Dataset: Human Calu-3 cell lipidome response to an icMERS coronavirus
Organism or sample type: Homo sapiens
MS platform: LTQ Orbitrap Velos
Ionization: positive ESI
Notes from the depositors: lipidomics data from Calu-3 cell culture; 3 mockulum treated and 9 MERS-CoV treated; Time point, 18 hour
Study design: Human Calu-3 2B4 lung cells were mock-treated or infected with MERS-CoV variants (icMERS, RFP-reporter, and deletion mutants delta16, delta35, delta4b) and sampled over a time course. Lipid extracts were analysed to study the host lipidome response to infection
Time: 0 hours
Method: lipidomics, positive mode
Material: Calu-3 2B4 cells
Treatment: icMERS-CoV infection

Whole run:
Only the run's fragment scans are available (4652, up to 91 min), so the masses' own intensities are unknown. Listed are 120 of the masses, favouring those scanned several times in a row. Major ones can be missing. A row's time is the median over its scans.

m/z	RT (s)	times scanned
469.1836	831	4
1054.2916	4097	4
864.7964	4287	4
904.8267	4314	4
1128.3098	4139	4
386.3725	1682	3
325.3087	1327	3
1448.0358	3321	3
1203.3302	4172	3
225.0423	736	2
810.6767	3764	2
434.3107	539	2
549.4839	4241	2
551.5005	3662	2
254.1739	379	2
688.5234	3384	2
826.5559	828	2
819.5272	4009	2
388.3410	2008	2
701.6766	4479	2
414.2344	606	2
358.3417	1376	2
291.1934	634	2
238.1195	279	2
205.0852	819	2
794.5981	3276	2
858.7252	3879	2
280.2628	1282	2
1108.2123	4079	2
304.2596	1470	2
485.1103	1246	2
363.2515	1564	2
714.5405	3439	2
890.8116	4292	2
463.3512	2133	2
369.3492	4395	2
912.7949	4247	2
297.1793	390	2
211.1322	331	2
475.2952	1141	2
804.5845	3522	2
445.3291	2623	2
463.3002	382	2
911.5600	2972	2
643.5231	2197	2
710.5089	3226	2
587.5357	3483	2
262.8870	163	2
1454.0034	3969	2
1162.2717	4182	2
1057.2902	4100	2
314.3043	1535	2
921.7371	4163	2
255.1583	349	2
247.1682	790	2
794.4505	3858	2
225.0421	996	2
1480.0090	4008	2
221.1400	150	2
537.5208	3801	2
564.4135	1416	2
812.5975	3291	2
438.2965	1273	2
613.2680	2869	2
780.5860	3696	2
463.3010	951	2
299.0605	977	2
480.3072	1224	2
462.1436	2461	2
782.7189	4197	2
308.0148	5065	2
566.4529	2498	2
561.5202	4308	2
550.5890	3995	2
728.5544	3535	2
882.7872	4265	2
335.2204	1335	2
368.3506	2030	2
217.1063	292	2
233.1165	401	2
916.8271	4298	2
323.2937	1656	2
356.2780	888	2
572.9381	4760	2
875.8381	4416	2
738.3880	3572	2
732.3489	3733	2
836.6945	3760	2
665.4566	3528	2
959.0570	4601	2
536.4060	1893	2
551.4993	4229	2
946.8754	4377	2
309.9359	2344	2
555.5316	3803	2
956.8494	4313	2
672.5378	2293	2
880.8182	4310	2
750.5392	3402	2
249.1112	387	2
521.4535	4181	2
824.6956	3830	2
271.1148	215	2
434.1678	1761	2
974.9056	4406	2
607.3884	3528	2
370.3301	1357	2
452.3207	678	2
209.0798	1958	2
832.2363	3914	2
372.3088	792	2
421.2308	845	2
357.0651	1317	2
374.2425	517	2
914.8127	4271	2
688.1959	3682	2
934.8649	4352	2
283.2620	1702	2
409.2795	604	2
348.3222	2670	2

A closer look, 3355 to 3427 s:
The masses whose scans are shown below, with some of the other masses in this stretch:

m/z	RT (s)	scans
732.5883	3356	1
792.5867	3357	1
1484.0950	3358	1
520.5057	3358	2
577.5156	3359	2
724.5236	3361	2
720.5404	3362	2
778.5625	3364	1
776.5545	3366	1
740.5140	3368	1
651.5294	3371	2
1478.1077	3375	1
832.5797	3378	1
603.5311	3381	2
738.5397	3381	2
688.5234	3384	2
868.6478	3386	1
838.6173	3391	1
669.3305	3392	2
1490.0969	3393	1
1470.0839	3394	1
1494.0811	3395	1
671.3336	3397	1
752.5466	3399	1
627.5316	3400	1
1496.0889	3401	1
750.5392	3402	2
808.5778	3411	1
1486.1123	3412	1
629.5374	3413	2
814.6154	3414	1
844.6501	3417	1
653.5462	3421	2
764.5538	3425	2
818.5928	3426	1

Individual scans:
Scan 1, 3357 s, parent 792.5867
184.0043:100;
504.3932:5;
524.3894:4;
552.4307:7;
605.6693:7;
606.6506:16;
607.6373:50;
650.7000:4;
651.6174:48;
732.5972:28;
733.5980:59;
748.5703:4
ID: Ion formula probably C46H83NO7P+.

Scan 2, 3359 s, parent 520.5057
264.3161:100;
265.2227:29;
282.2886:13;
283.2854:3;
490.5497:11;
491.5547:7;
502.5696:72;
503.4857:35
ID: Ion formula probably C34H66NO2+. This scan alone may not settle the call. Much of the strong signal is not assigned to this ion.

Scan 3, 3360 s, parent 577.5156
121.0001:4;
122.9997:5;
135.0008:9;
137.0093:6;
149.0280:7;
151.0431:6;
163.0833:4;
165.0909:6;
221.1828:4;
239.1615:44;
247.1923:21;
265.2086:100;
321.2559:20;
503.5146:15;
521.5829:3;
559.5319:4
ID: Ion formula probably C37H69O4+. This scan alone may not settle the call.

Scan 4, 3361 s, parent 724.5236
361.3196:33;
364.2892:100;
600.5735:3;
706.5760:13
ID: The ion is C41H75NO7P+. Confidence 0.98. Class: Glycerophospholipids. This scan alone may not settle the call.

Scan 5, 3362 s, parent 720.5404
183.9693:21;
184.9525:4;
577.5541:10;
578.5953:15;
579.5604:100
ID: Ion formula probably C39H77NO8P+. What was isolated is the M+2 isotope of that ion. Confidence 0.59.

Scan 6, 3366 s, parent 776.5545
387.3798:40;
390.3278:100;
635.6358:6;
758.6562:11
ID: Ion formula probably C45H79NO7P+. This scan alone may not settle the call. Confidence 0.71.

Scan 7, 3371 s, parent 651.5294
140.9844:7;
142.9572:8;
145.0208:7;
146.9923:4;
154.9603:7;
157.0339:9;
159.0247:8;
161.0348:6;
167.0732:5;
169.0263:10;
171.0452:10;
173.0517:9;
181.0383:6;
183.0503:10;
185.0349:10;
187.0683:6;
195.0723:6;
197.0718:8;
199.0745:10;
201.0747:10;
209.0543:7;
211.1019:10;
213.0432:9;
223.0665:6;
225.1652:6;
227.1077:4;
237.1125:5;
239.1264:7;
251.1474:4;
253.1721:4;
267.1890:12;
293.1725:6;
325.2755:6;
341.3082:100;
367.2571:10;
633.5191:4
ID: Ion formula probably C43H71O4+. This scan alone may not settle the call.

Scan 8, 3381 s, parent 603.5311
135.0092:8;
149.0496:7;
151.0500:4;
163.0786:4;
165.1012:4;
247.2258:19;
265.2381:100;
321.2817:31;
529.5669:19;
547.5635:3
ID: Ion formula probably C39H71O4+. This scan alone may not settle the call.

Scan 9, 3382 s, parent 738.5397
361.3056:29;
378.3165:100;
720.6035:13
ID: The ion is C42H77NO7P+. Confidence 0.98. Class: Glycerophospholipids. This scan alone may not settle the call.
Peak assignments: 378.3165 = C27H40N+

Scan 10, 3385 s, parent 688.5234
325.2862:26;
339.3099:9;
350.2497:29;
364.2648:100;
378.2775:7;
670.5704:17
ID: Ion C38H75NO7P+, likely [M+H]+ of C38H74NO7P; structure open. Confidence 0.93. Class: Glycerophospholipids. This scan alone may not settle the call.
Peak assignments: 364.2648 = C25H34NO+

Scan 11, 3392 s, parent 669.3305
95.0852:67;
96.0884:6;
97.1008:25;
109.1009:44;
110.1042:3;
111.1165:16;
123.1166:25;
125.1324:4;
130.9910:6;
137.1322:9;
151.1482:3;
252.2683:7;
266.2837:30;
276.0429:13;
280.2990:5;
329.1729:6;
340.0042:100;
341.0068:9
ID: Low-mass fragments fit 137.1322 C10H17+, 123.1166 C9H15+, 111.1165 C8H15+, 109.1009 C8H13+, 97.1008 C7H13+, 95.0852 C7H11+.

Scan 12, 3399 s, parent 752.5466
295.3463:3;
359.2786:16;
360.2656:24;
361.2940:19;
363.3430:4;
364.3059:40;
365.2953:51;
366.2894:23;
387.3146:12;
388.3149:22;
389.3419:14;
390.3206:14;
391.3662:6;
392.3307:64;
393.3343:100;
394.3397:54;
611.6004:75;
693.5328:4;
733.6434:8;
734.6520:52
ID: Ion formula probably C43H77NO7P+. What was isolated is the M+2 isotope of that ion. Confidence 0.55.

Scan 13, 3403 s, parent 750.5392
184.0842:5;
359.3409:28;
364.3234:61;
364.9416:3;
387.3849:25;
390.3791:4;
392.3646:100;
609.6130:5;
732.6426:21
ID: The ion is C43H77NO7P+. Confidence 0.98. Class: Glycerophospholipids. This scan alone may not settle the call.
Peak assignments: 387.3849 = C27H49N+•

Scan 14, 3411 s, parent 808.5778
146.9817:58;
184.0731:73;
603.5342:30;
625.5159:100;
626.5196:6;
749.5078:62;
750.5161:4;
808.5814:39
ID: A weak lead: PC 36:2, C44H84NO8P, [M+Na]+. This scan alone may not settle the call. Confidence 0.66.
Peak assignments: 146.9817 = C2H5NaO4P+ | 749.5078 = C41H75NaO8P+ (C3H9N lost) | 808.5814 = precursor

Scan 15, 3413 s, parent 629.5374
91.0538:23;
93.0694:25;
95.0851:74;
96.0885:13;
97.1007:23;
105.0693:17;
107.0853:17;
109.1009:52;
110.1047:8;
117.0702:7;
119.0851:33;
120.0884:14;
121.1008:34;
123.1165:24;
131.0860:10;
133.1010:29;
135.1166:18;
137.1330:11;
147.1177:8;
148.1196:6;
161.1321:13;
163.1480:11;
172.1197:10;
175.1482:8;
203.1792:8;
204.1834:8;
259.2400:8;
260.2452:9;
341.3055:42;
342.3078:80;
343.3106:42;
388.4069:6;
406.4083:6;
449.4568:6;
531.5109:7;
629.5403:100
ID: Low-mass fragments fit 163.1480 C12H19+, 161.1321 C12H17+, 137.1330 C10H17+, 135.1166 C10H15+, 133.1010 C10H13+, 131.0860 C10H11+, 123.1165 C9H15+, 121.1008 C9H13+, 119.0851 C9H11+, 117.0702 C9H9+, 109.1009 C8H13+, 107.0853 C8H11+, 105.0693 C8H9+, 97.1007 C7H13+, 95.0851 C7H11+, 93.0694 C7H9+, 91.0538 C7H7+.

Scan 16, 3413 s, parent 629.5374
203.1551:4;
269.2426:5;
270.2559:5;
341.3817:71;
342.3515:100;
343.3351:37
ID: Ion formula probably C41H71O4+. What was isolated is the M+2 isotope of that ion.

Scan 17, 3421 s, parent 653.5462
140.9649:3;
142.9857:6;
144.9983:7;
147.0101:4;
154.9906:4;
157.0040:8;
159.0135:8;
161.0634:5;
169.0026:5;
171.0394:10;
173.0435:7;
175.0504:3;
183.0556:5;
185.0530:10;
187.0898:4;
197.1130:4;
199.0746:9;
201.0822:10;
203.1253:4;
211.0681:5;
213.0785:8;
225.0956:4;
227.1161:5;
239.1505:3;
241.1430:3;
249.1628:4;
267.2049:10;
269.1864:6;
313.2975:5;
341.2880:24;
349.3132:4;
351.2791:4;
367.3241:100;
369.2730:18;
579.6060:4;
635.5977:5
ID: The ion is C43H73O4+. This scan alone may not settle the call.

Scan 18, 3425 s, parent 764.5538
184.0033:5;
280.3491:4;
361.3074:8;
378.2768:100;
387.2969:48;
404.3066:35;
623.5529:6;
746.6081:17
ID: Likely the lipid PC O-36:6 (C44H78NO7P, [M+H]+). Confidence 0.70.
Peak assignments: 361.3074 = C24H41O2+ | 623.5529 = C39H76O3P+

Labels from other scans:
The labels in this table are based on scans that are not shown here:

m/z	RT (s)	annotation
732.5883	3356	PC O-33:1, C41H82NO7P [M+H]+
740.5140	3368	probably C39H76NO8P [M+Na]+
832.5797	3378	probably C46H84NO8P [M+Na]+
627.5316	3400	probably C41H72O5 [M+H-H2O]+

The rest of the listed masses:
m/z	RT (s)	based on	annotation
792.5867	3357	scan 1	tentatively C46H83NO7P+
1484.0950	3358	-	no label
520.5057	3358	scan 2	tentatively C34H66NO2+ (the spectrum may be mixed)
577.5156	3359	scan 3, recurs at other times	tentatively C37H69O4+ (perhaps background, or a peak's tail)
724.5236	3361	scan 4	probably C41H75NO7P+
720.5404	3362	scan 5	perhaps an isotope peak of C39H77NO8P+
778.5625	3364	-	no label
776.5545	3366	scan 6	tentatively C45H79NO7P+
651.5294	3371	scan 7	tentatively C43H71O4+
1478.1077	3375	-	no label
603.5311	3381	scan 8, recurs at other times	tentatively C39H71O4+ (perhaps background, or a peak's tail)
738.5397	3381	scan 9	probably C42H77NO7P+
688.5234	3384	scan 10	probably C38H74NO7P [M+H]+
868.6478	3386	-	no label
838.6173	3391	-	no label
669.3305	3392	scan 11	no label
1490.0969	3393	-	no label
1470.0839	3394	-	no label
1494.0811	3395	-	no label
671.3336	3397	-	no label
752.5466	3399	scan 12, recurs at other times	perhaps an isotope peak of C43H77NO7P+ (perhaps background, or a peak's tail)
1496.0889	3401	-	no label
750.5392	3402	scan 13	probably C43H77NO7P+
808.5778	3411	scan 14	tentatively PC 36:2, C44H84NO8P [M+Na]+
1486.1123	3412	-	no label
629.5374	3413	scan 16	perhaps an isotope peak of C41H71O4+
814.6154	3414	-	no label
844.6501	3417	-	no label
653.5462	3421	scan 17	probably C43H73O4+
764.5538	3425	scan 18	likely PC O-36:6, C44H78NO7P [M+H]+
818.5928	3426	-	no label